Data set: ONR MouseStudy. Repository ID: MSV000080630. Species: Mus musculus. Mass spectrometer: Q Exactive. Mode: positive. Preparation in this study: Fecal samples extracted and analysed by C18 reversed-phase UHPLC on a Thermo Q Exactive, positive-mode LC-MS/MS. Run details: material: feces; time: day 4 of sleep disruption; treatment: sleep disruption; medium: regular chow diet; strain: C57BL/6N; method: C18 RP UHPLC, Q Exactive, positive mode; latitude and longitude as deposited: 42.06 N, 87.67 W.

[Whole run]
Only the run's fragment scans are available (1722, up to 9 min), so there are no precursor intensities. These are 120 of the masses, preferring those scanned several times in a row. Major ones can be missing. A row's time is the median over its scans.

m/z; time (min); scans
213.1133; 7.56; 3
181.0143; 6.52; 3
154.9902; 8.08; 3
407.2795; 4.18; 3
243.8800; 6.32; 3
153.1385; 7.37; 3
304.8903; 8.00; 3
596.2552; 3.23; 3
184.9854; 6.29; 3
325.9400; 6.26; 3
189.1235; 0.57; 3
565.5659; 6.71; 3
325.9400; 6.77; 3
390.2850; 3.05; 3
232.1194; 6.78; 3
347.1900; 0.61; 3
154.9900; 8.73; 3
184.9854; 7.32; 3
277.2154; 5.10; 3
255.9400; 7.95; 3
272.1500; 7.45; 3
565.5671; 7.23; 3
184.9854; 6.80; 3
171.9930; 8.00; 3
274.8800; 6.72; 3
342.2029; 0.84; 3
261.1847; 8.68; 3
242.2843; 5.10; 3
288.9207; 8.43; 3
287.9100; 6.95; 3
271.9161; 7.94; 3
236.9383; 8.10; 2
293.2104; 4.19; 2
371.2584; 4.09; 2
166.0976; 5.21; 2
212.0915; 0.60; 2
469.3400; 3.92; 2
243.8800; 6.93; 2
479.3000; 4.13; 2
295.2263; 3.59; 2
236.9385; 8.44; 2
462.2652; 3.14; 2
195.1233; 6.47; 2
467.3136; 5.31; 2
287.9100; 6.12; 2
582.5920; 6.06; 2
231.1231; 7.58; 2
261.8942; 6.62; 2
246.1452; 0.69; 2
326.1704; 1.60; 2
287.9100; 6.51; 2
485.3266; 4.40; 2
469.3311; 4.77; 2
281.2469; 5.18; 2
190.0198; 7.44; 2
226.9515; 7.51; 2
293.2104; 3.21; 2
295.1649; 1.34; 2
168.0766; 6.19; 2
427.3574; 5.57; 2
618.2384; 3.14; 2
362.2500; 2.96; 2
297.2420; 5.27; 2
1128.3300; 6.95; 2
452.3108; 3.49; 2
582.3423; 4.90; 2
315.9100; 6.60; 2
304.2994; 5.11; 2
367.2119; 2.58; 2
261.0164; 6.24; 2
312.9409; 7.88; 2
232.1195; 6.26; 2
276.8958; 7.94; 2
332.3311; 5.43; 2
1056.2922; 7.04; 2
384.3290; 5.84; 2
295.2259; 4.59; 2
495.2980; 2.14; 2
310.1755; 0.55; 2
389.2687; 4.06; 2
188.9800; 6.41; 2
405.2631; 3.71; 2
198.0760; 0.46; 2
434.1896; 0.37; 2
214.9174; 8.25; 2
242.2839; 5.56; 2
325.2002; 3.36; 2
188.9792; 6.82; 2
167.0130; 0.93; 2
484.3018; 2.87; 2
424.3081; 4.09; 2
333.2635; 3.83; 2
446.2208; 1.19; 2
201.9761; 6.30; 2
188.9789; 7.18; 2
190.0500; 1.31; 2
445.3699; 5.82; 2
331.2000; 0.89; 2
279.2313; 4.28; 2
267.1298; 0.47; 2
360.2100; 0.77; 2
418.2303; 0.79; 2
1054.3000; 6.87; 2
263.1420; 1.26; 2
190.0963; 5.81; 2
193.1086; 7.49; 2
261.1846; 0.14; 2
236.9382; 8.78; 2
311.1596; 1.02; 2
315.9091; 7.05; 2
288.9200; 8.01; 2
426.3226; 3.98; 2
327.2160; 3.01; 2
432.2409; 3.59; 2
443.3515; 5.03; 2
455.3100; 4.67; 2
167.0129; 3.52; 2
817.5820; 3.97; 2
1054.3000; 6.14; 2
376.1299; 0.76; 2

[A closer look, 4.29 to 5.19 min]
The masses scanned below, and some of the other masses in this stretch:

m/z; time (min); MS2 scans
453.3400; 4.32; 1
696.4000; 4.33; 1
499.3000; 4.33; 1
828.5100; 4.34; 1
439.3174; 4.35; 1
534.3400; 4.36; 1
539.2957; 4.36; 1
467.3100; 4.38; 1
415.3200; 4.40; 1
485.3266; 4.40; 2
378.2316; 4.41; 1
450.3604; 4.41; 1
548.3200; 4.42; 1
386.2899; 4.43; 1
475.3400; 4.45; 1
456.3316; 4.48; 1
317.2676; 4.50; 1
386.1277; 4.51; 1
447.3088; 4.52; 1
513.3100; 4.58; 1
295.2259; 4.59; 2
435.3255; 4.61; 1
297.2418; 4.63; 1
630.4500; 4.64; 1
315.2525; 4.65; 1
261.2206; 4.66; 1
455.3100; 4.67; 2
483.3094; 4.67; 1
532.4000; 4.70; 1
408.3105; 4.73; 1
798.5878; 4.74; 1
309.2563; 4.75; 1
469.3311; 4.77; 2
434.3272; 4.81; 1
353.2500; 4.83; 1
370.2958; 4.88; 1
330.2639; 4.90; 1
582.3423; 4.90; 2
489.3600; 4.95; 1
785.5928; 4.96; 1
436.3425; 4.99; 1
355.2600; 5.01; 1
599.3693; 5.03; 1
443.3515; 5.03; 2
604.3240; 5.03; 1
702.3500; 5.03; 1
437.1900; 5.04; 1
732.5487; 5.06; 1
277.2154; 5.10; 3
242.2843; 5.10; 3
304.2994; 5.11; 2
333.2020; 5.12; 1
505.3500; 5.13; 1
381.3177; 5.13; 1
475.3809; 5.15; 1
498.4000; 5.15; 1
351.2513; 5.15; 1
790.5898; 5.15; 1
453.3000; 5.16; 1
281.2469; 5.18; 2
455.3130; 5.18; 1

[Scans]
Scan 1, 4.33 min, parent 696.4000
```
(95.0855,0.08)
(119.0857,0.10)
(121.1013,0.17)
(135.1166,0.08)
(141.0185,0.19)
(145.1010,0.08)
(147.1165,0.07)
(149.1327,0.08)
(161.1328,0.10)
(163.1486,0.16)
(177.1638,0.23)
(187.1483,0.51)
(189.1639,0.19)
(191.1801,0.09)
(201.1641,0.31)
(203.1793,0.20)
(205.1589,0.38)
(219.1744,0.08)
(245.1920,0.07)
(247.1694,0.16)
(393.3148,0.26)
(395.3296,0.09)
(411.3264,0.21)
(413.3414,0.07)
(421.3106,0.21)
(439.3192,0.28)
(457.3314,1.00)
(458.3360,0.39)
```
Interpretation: Likely Medicagenic acid 3-O-b-glucuronide, CC1(C)CCC2(C(=O)O)CCC3(C)C(=CCC4C5(C)CC(O)C(OC6OC(C(=O)O)C(O)C(O)C6O)C(C)(C(=O)O)C5CCC43C)C2C1 or a close isomer (C36H54O12, [M+NH4]+).
Peaks: 95.0855 C7H11+; 119.0857 C9H11+; 121.1013 C9H13+; 135.1166 C10H15+; 141.0185 C6H5O4+; 145.1010 C11H13+; 147.1165 C11H15+; 149.1327 C11H17+; 161.1328 C12H17+; 163.1486 C12H19+; 177.1638 C13H21+; 187.1483 C14H19+; 189.1639 C14H21+; 191.1801 C14H23+; 201.1641 C15H21+; 203.1793 C15H23+; 205.1589 C14H21O+; 219.1744 C15H23O+; 245.1920 C17H25O+; 247.1694 C16H23O2+; 393.3148 C28H41O+; 395.3296 C28H43O+; 411.3264 C28H43O2+; 413.3414 C28H45O2+; 421.3106 C29H41O2+; 439.3192 C29H43O3+; 457.3314 C29H45O4+
Ranked candidates for C36H54O12 [M+NH4]+: Medicagenic acid 3-O-b-glucuronide, CC1(C)CCC2(C(=O)O)CCC3(C)C(=CCC4C5(C)CC(O)C(OC6OC(C(=O)O)C(O)C(O)C6O)C(C)(C(=O)O)C5CCC43C)C2C1: 0.10; not listed: 0.90

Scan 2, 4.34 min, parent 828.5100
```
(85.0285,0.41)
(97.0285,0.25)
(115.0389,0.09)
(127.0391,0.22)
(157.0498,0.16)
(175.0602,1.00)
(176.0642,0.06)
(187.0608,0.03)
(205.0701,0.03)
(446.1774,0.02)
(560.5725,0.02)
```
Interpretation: Ion C43H74NO14+, likely [M+NH4]+ of C43H70O14; structure open.
Peaks: 85.0285 C4H5O2+; 97.0285 C5H5O2+; 115.0389 C5H7O3+; 127.0391 C6H7O3+; 157.0498 C7H9O4+; 175.0602 C7H11O5+

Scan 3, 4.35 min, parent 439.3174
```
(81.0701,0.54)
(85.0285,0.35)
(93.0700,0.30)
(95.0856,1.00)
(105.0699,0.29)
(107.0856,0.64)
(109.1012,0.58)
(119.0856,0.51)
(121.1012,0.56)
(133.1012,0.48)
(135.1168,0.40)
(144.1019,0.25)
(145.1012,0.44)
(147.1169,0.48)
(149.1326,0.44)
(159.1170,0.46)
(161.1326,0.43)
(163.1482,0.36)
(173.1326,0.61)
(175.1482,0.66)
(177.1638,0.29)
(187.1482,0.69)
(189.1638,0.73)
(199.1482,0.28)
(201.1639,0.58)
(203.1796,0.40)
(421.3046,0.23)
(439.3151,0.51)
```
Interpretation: Fragments with one fitting formula: 173.1326 C13H17+, 163.1482 C12H19+, 161.1326 C12H17+, 159.1170 C12H15+, 149.1326 C11H17+, 147.1169 C11H15+, 145.1012 C11H13+, 135.1168 C10H15+, 133.1012 C10H13+, 121.1012 C9H13+, 119.0856 C9H11+, 109.1012 C8H13+, 107.0856 C8H11+, 105.0699 C8H9+, 95.0856 C7H11+, 93.0700 C7H9+, 85.0285 C4H5O2+, 81.0701 C6H9+. Candidate ion formulas, none certain: C24H43N2O5+, score 0.47. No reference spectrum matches.

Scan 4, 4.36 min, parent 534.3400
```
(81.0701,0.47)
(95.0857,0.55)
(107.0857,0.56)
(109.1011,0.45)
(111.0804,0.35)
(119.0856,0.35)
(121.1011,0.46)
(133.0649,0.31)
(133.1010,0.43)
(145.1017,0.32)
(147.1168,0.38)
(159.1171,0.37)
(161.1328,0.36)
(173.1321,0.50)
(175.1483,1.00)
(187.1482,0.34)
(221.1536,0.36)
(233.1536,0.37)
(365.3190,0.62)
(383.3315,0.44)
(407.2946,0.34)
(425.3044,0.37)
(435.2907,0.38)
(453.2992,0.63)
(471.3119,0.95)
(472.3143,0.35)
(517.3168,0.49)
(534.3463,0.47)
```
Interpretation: Ion C30H48NO7+, likely [M+NH4]+ of C30H44O7; structure open.
Peaks: 81.0701 C6H9+; 95.0857 C7H11+; 107.0857 C8H11+; 109.1011 C8H13+; 111.0804 C7H11O+; 119.0856 C9H11+; 121.1011 C9H13+; 133.0649 C9H9O+; 133.1010 C10H13+; 145.1017 C11H13+; 147.1168 C11H15+; 159.1171 C12H15+; 161.1328 C12H17+; 173.1321 C13H17+; 175.1483 C13H19+; 187.1482 C14H19+; 221.1536 C14H21O2+; 233.1536 C15H21O2+; 365.3190 C27H41+; 383.3315 C27H43O+; 407.2946 C28H39O2+; 425.3044 C28H41O3+; 435.2907 C29H39O3+; 453.2992 C29H41O4+; 471.3119 C29H43O5+ (loss of CH5NO2); 517.3168 C30H45O7+ (loss of NH3); 534.3463 C30H48NO7+ (precursor)

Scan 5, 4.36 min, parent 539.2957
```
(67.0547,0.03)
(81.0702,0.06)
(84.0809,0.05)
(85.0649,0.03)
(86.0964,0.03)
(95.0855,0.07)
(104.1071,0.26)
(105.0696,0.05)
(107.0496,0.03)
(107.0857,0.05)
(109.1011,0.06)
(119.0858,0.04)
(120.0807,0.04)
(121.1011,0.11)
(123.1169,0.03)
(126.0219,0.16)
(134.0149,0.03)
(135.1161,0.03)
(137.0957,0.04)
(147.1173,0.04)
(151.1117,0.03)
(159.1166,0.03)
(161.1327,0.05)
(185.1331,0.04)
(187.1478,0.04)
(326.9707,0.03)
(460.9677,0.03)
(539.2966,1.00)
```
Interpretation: Comes out with scan 4, and together they fit one molecule, C30H44O7, as [M+NH4]+ there and [M+Na]+ here. Without that clue: Fragments with one fitting formula: 161.1327 C12H17+, 159.1166 C12H15+, 147.1173 C11H15+, 123.1169 C9H15+, 121.1011 C9H13+, 120.0807 C8H10N+, 119.0858 C9H11+, 109.1011 C8H13+, 107.0857 C8H11+, 105.0696 C8H9+, 104.1071 C5H14NO+, 95.0855 C7H11+, 86.0964 C5H12N+, 84.0809 C5H10N+, 81.0702 C6H9+, 67.0547 C5H7+. Often a marker: 120.0807 (phenylalanine immonium), 104.1071 (choline), 84.0809 (lysine or pipecolate immonium); isomers are possible. No confident formula. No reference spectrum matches.

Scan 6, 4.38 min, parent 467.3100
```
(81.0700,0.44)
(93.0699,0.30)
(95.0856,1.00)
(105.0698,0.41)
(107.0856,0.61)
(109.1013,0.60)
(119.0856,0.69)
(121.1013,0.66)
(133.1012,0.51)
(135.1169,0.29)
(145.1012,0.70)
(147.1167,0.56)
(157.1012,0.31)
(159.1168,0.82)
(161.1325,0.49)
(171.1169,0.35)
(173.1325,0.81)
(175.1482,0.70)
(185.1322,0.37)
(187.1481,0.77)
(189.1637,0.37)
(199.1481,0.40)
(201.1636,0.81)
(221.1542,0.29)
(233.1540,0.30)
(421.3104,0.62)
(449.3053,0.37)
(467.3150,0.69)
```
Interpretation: Ion formula probably C28H44NaO4+. This ion alone may not settle the call.
Peaks: 81.0700 C6H9+; 93.0699 C7H9+; 95.0856 C7H11+; 105.0698 C8H9+; 107.0856 C8H11+; 109.1013 C8H13+; 119.0856 C9H11+; 121.1013 C9H13+; 133.1012 C10H13+; 135.1169 C10H15+; 145.1012 C11H13+; 147.1167 C11H15+; 157.1012 C12H13+; 159.1168 C12H15+; 161.1325 C12H17+; 171.1169 C13H15+; 173.1325 C13H17+; 175.1482 C13H19+; 185.1322 C14H17+; 187.1481 C14H19+; 189.1637 C14H21+; 199.1481 C15H19+; 201.1636 C15H21+; 221.1542 C14H21O2+; 233.1540 C15H21O2+; 421.3104 C27H42NaO2+ (loss of CH2O2); 449.3053 C28H42NaO3+ (loss of H2O); 467.3150 C28H44NaO4+ (precursor)

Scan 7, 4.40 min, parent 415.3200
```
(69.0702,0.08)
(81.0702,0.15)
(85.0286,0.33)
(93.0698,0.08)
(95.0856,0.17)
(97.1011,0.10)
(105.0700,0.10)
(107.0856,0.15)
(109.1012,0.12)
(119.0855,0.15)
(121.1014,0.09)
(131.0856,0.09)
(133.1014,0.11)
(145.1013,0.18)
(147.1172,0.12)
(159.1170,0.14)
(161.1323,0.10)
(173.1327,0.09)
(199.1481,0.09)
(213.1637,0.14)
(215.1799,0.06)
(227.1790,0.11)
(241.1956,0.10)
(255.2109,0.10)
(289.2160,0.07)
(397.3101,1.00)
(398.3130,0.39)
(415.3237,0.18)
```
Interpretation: Tentatively trihydroxycholestanoic acid, CC(CCCC(C)C1CCC2C3C(O)CC4CC(O)CCC4(C)C3CC(O)C12C)C(=O)O or a related isomer (C27H46O5, [M+H-2H2O]+). Likely class: Steroids and steroid derivatives.
Peaks: 69.0702 C5H9+; 81.0702 C6H9+; 85.0286 C4H5O2+; 93.0698 C7H9+; 95.0856 C7H11+; 97.1011 C7H13+; 105.0700 C8H9+; 107.0856 C8H11+; 109.1012 C8H13+; 119.0855 C9H11+; 121.1014 C9H13+; 131.0856 C10H11+; 133.1014 C10H13+; 145.1013 C11H13+; 147.1172 C11H15+; 159.1170 C12H15+; 161.1323 C12H17+; 173.1327 C13H17+; 199.1481 C15H19+; 213.1637 C16H21+; 215.1799 C16H23+; 227.1790 C17H23+; 241.1956 C18H25+; 255.2109 C19H27+; 289.2160 C19H29O2+; 397.3101 C27H41O2+ (loss of H2O); 415.3237 C27H43O3+ (precursor)
Ranked candidates for C27H46O5 [M+H-2H2O]+: trihydroxycholestanoic acid, CC(CCCC(C)C1CCC2C3C(O)CC4CC(O)CCC4(C)C3CC(O)C12C)C(=O)O: 0.16; CCC1C(O)C2C(CC(O)C3(C)C(C(C)CC(C)C(=O)O)CCC23)C2(C)CCC(O)CC12: 0.03; not listed: 0.81

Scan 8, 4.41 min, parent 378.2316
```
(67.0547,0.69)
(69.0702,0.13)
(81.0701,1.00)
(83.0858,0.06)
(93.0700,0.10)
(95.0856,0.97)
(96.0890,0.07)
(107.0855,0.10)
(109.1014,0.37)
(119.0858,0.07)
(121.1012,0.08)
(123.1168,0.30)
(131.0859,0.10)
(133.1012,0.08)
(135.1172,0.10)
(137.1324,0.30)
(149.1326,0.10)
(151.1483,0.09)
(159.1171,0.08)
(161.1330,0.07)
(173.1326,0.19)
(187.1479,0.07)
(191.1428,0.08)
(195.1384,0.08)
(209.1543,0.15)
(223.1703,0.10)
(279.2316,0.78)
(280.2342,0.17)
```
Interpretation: Ion C18H36NO5S+, likely [M+NH4]+ of C18H32O5S; structure open.
Peaks: 67.0547 C5H7+; 69.0702 C5H9+; 81.0701 C6H9+; 83.0858 C6H11+; 93.0700 C7H9+; 95.0856 C7H11+; 107.0855 C8H11+; 109.1014 C8H13+; 119.0858 C9H11+; 121.1012 C9H13+; 123.1168 C9H15+; 131.0859 C10H11+; 133.1012 C10H13+; 135.1172 C10H15+; 137.1324 C10H17+; 149.1326 C11H17+; 151.1483 C11H19+; 159.1171 C12H15+; 161.1330 C12H17+; 173.1326 C13H17+; 187.1479 C14H19+; 191.1428 C13H19O+; 195.1384 C12H19O2+; 209.1543 C13H21O2+; 223.1703 C14H23O2+; 279.2316 C18H31O2+

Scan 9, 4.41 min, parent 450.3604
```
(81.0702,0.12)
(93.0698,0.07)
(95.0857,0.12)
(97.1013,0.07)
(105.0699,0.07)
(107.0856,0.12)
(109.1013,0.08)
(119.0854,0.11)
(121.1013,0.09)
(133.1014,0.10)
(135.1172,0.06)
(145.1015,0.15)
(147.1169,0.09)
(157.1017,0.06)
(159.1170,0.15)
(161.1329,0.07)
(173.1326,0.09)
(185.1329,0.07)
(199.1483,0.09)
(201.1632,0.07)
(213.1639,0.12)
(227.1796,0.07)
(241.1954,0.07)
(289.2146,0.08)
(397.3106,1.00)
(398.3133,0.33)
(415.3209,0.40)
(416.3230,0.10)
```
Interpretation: Ion C27H48NO4+, likely [M+NH4]+ of C27H44O4; structure open. Likely class: Steroids and steroid derivatives.
Peaks: 81.0702 C6H9+; 93.0698 C7H9+; 95.0857 C7H11+; 97.1013 C7H13+; 105.0699 C8H9+; 107.0856 C8H11+; 109.1013 C8H13+; 119.0854 C9H11+; 121.1013 C9H13+; 133.1014 C10H13+; 135.1172 C10H15+; 145.1015 C11H13+; 147.1169 C11H15+; 157.1017 C12H13+; 159.1170 C12H15+; 161.1329 C12H17+; 173.1326 C13H17+; 185.1329 C14H17+; 199.1483 C15H19+; 201.1632 C15H21+; 213.1639 C16H21+; 227.1796 C17H23+; 241.1954 C18H25+; 289.2146 C19H29O2+; 397.3106 C27H41O2+ (loss of 2 H2O + NH3); 415.3209 C27H43O3+ (loss of H2O + NH3)
Ranked candidates for C27H44O4 [M+NH4]+: 3beta,7alpha-Dihydroxy-5-cholestenoate, CC(CCCC(C)C1CCC2C3C(O)C=C4CC(O)CCC4(C)C3CCC12C)C(=O)O: 0.17; CC(CCCC(C)C1CCC2C3=CCC4CC(O)CCC4(C)C3CC(O)C21C)C(=O)O (in silico): 0.03; not listed: 0.80

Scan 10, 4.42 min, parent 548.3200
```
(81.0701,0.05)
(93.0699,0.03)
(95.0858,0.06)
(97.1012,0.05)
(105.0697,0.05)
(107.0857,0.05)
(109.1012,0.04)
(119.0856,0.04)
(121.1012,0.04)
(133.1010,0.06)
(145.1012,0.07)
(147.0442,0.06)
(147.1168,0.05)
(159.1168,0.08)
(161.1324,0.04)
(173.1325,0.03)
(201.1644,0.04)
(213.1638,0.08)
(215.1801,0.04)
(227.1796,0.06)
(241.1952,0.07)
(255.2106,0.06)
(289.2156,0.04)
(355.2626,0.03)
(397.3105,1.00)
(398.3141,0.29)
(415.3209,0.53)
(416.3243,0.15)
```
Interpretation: Ion C27H50NO8S+, likely [M+NH4]+ of C27H46O8S; structure open.

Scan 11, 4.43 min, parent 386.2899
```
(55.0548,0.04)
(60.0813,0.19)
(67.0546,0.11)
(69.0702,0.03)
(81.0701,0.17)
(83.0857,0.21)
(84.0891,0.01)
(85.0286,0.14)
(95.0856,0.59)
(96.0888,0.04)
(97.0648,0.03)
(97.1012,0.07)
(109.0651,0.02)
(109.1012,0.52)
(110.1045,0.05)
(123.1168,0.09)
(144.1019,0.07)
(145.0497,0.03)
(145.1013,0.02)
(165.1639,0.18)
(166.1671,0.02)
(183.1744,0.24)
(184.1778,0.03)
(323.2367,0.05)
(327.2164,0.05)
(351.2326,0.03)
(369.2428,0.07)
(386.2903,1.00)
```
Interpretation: Ion C21H40NO5+, likely [M+H]+ of C21H39NO5; structure open.
Peaks: 55.0548 C4H7+; 60.0813 C3H10N+; 67.0546 C5H7+; 69.0702 C5H9+; 81.0701 C6H9+; 83.0857 C6H11+; 85.0286 C4H5O2+; 95.0856 C7H11+; 97.0648 C6H9O+; 97.1012 C7H13+; 109.1012 C8H13+; 123.1168 C9H15+; 144.1019 C7H14NO2+; 145.0497 C6H9O4+; 165.1639 C12H21+; 183.1744 C12H23O+; 327.2164 C18H31O5+ (loss of C3H9N); 386.2903 C21H40NO5+ (precursor)

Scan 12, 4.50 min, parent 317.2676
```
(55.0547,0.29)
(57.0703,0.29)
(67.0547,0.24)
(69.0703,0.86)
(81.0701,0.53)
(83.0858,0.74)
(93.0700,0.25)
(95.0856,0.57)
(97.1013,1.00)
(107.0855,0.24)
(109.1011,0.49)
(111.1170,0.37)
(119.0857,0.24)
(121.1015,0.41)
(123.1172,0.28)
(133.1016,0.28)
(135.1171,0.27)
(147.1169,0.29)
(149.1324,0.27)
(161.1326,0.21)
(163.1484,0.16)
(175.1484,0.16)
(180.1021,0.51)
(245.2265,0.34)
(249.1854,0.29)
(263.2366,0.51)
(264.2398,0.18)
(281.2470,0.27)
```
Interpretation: Likely 9,10-Dihydroxystearic acid, CCCCCCCCC(O)C(O)CCCCCCCC(=O)O or a close isomer (C18H36O4, [M+H]+).
Peaks: 55.0547 C4H7+; 57.0703 C4H9+; 67.0547 C5H7+; 69.0703 C5H9+; 81.0701 C6H9+; 83.0858 C6H11+; 93.0700 C7H9+; 95.0856 C7H11+; 97.1013 C7H13+; 107.0855 C8H11+; 109.1011 C8H13+; 111.1170 C8H15+; 119.0857 C9H11+; 121.1015 C9H13+; 123.1172 C9H15+; 133.1016 C10H13+; 135.1171 C10H15+; 147.1169 C11H15+; 149.1324 C11H17+; 161.1326 C12H17+; 163.1484 C12H19+; 245.2265 C18H29+; 263.2366 C18H31O+ (loss of 3 H2O); 281.2470 C18H33O2+ (loss of 2 H2O)

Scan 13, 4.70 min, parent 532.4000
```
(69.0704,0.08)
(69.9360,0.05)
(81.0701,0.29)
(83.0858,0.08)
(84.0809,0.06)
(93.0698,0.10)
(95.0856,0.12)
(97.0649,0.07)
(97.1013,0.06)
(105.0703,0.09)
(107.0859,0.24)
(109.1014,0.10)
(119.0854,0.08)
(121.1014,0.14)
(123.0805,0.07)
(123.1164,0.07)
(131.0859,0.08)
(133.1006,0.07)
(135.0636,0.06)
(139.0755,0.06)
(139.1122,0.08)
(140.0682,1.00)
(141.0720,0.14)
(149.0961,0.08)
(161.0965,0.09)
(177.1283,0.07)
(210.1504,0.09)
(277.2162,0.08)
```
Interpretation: Fragments with one fitting formula: 131.0859 C10H11+, 121.1014 C9H13+, 119.0854 C9H11+, 109.1014 C8H13+, 107.0859 C8H11+, 105.0703 C8H9+, 97.1013 C7H13+, 95.0856 C7H11+, 93.0698 C7H9+, 84.0809 C5H10N+, 83.0858 C6H11+, 81.0701 C6H9+, 69.0704 C5H9+. No confident formula. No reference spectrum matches.

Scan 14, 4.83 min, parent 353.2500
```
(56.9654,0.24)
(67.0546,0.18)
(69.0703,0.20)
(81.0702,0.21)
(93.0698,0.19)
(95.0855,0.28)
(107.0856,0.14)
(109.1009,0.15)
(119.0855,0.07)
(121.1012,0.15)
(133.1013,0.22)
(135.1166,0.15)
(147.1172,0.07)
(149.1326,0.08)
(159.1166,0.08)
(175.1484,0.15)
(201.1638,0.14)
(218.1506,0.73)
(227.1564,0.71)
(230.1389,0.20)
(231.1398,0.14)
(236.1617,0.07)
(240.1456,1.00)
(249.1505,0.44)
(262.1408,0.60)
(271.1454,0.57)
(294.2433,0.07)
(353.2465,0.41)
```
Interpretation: Ion formula probably C24H33O2+. A better scan would help confirm this. Some main peaks are unassigned, so the spectrum may be mixed.

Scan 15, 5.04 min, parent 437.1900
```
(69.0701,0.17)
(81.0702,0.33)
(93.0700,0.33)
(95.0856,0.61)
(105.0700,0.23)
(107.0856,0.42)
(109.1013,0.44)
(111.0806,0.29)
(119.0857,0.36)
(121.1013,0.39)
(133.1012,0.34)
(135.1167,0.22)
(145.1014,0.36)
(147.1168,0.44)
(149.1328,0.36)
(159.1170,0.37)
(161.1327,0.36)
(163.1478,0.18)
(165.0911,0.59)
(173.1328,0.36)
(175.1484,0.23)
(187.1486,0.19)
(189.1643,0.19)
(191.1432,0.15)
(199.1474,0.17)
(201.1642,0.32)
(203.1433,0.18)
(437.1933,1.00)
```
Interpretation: Ion formula probably C24H30NaO6+.
Peaks: 69.0701 C5H9+; 81.0702 C6H9+; 93.0700 C7H9+; 95.0856 C7H11+; 105.0700 C8H9+; 107.0856 C8H11+; 109.1013 C8H13+; 111.0806 C7H11O+; 119.0857 C9H11+; 121.1013 C9H13+; 133.1012 C10H13+; 135.1167 C10H15+; 145.1014 C11H13+; 147.1168 C11H15+; 149.1328 C11H17+; 159.1170 C12H15+; 161.1327 C12H17+; 163.1478 C12H19+; 165.0911 C10H13O2+; 173.1328 C13H17+; 175.1484 C13H19+; 187.1486 C14H19+; 189.1643 C14H21+; 191.1432 C13H19O+; 201.1642 C15H21+; 203.1433 C14H19O+; 437.1933 C24H30NaO6+ (precursor)

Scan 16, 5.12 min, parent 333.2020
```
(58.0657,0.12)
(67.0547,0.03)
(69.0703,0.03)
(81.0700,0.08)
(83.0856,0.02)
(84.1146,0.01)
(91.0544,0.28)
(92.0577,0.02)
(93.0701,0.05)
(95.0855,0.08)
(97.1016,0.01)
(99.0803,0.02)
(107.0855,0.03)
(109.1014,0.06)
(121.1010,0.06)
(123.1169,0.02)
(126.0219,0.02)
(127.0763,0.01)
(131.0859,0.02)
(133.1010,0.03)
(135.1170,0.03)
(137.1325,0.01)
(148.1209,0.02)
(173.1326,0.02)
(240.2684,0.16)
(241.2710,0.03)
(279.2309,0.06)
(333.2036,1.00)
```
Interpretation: Ion C18H30NaO4+, likely [M+Na]+ of C18H30O4; structure open. A better scan would help confirm this.
Peaks: 67.0547 C5H7+; 69.0703 C5H9+; 81.0700 C6H9+; 83.0856 C6H11+; 91.0544 C7H7+; 93.0701 C7H9+; 95.0855 C7H11+; 97.1016 C7H13+; 99.0803 C6H11O+; 107.0855 C8H11+; 109.1014 C8H13+; 121.1010 C9H13+; 123.1169 C9H15+; 127.0763 C7H11O2+; 131.0859 C10H11+; 133.1010 C10H13+; 135.1170 C10H15+; 137.1325 C10H17+; 173.1326 C13H17+; 333.2036 C18H30NaO4+ (precursor)

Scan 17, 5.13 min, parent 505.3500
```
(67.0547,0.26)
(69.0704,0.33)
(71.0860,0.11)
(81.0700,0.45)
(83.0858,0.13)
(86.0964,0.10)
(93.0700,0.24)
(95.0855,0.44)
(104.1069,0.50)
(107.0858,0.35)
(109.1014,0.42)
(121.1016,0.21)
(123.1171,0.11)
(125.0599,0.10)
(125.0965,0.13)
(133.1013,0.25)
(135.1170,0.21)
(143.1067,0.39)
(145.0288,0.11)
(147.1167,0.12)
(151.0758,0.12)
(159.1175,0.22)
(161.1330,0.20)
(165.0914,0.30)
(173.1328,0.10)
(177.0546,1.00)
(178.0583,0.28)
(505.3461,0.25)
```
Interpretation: Fragments with one fitting formula: 173.1328 C13H17+, 161.1330 C12H17+, 159.1175 C12H15+, 147.1167 C11H15+, 135.1170 C10H15+, 133.1013 C10H13+, 123.1171 C9H15+, 121.1016 C9H13+, 109.1014 C8H13+, 107.0858 C8H11+, 104.1069 C5H14NO+, 95.0855 C7H11+, 93.0700 C7H9+, 86.0964 C5H12N+, 83.0858 C6H11+, 81.0700 C6H9+, 71.0860 C5H11+, 69.0704 C5H9+, 67.0547 C5H7+. Often a marker: 104.1069 (choline); isomers are possible. No confident formula. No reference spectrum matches.

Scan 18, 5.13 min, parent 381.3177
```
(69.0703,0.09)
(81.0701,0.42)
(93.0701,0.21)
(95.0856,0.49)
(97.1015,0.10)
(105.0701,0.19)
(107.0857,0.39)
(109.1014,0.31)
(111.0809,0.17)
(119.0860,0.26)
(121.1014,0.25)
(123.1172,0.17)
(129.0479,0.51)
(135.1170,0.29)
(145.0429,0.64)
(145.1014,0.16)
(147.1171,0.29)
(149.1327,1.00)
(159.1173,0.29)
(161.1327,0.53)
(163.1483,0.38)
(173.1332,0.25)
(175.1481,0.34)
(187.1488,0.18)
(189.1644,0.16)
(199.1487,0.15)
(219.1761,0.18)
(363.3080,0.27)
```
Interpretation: Ion formula probably C27H41O+. This ion alone may not settle the call.
Peaks: 69.0703 C5H9+; 81.0701 C6H9+; 93.0701 C7H9+; 95.0856 C7H11+; 97.1015 C7H13+; 105.0701 C8H9+; 107.0857 C8H11+; 109.1014 C8H13+; 111.0809 C7H11O+; 119.0860 C9H11+; 121.1014 C9H13+; 123.1172 C9H15+; 135.1170 C10H15+; 145.1014 C11H13+; 147.1171 C11H15+; 149.1327 C11H17+; 159.1173 C12H15+; 161.1327 C12H17+; 163.1483 C12H19+; 173.1332 C13H17+; 175.1481 C13H19+; 187.1488 C14H19+; 189.1644 C14H21+; 199.1487 C15H19+; 219.1761 C15H23O+

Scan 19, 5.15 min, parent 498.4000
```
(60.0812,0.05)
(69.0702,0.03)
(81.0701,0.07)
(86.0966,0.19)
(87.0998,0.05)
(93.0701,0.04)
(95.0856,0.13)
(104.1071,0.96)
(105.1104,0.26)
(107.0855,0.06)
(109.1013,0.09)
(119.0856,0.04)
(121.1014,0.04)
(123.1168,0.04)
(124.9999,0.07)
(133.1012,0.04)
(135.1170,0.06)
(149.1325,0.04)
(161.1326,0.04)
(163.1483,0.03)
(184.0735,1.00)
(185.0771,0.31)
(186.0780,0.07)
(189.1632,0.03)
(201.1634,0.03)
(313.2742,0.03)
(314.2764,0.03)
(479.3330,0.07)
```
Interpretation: Fragments with one fitting formula: 135.1170 C10H15+, 109.1013 C8H13+, 107.0855 C8H11+, 104.1071 C5H14NO+, 95.0856 C7H11+, 86.0966 C5H12N+, 81.0701 C6H9+. Often a marker: 104.1071 (choline); isomers are possible. No confident formula. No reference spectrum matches.

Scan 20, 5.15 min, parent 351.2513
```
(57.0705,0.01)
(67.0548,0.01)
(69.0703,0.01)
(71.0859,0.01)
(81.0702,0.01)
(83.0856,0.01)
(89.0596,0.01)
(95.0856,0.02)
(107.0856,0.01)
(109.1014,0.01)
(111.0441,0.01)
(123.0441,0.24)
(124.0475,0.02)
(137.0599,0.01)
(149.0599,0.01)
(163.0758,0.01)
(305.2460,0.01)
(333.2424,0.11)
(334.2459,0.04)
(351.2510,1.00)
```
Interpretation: Ion formula probably C21H35O4+. A better scan would help confirm this.
Peaks: 69.0703 C5H9+; 81.0702 C6H9+; 95.0856 C7H11+; 111.0441 C6H7O2+; 123.0441 C7H7O2+; 305.2460 C20H33O2+ (loss of CH2O2); 333.2424 C21H33O3+ (loss of H2O); 351.2510 C21H35O4+ (precursor)

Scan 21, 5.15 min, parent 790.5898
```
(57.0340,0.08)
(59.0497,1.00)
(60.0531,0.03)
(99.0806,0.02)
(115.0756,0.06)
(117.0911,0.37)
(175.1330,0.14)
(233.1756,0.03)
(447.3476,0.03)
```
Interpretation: [M+NH4]+ of C39H80O14, probably CC(O)COC(C)COC(C)COC(C)COC(C)COC(C)COC(C)COC(C)COC(C)COC(C)COC(C)COC(C)COC(C)CO.
Peaks: 57.0340 C3H5O+; 59.0497 C3H7O+; 115.0756 C6H11O2+; 117.0911 C6H13O2+; 175.1330 C9H19O3+
Ranked candidates for C39H80O14 [M+NH4]+: CC(O)COC(C)COC(C)COC(C)COC(C)COC(C)COC(C)COC(C)COC(C)COC(C)COC(C)COC(C)COC(C)CO: 0.77; not listed: 0.23

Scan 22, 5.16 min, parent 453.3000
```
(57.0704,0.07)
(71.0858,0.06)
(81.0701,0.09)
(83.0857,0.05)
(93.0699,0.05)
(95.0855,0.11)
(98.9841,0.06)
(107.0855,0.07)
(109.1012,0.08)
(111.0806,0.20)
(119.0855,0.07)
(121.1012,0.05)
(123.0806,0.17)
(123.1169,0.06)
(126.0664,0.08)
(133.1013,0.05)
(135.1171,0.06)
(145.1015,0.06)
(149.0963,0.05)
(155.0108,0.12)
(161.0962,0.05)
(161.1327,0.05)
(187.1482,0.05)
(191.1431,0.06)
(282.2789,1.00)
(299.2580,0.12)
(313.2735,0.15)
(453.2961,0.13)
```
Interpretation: The ion is C29H41O4+.

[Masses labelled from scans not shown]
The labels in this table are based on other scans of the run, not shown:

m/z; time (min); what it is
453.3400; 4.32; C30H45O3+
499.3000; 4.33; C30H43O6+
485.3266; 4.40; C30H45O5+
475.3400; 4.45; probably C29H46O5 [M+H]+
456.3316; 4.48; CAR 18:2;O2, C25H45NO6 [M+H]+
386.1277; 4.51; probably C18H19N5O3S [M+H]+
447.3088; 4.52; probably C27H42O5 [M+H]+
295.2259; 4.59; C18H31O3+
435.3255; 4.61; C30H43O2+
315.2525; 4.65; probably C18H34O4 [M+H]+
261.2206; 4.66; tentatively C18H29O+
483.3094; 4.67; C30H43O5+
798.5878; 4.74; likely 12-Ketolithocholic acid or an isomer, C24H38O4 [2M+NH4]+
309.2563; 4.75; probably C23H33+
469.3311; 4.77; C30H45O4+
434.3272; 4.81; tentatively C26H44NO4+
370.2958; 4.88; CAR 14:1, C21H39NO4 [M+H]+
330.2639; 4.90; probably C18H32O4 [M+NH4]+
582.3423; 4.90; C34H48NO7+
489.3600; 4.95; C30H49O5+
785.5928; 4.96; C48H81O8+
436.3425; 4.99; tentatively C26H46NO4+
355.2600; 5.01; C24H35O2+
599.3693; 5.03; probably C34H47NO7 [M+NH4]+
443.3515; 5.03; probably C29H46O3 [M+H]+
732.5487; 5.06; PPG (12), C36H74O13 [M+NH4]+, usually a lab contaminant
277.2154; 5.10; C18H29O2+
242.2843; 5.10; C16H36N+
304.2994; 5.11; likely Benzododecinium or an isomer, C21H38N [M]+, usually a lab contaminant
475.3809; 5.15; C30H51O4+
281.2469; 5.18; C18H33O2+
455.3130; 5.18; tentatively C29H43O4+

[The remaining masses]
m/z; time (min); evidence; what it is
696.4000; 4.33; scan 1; likely Medicagenic acid 3-O-b-glucuronide or an isomer, C36H54O12 [M+NH4]+
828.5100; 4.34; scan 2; probably C43H70O14 [M+NH4]+
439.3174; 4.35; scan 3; unknown
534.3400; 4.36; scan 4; probably C30H44O7 [M+NH4]+
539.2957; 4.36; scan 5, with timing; probably [M+Na]+ of the molecule that gives 534.3400 (C30H44O7)
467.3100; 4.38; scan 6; tentatively C28H44NaO4+
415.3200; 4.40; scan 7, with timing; tentatively trihydroxycholestanoic acid or an isomer, C27H46O5 [M+H-2H2O]+, though it may just be [M+H-H2O]+ of the molecule that gives 450.3604 (C27H44O4)
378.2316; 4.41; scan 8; probably C18H32O5S [M+NH4]+
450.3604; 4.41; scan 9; probably C27H44O4 [M+NH4]+
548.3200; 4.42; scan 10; probably C27H46O8S [M+NH4]+
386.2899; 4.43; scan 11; probably C21H39NO5 [M+H]+
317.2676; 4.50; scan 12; likely 9,10-Dihydroxystearic acid or an isomer, C18H36O4 [M+H]+
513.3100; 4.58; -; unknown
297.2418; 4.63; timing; probably [M+H-H2O]+ of the molecule that gives 315.2525 (C18H34O4)
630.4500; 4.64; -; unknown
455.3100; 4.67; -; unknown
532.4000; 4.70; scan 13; unknown
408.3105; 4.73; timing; probably [M+NH4]+ of the molecule that gives 798.5878 (likely 12-Ketolithocholic acid or an isomer)
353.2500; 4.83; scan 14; tentatively C24H33O2+ (the spectrum may be mixed)
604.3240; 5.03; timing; probably [M+Na]+ of the molecule that gives 599.3693 (C34H47NO7)
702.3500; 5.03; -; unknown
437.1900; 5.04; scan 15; tentatively C24H30NaO6+
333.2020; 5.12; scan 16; probably C18H30O4 [M+Na]+
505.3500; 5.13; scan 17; unknown
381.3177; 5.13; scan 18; tentatively C27H41O+
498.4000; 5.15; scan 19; unknown
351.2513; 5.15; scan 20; tentatively C21H35O4+
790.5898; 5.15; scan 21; likely CC(O)COC(C)COC(C)COC(C)COC(C)COC(C)COC(C)COC(C)COC(C)COC(C)COC(C)COC(C)COC(C)CO, C39H80O14 [M+NH4]+, usually a lab contaminant
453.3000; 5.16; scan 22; probably C29H41O4+

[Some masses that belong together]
- At 4.36 min, 2 masses probably come from one molecule, C30H44O7: 534.3400 [M+NH4]+ and 539.2957 [M+Na]+.
- At 4.65 min, 2 masses probably come from one molecule, C18H34O4: 315.2525 [M+H]+ and 297.2418 [M+H-H2O]+.
- At 4.74 min, 2 masses probably come from one molecule, likely 12-Ketolithocholic acid or an isomer (C24H38O4): 798.5878 [2M+NH4]+ and 408.3105 [M+NH4]+.
- At 5.03 min, 2 masses probably come from one molecule, C34H47NO7: 599.3693 [M+NH4]+ and 604.3240 [M+Na]+.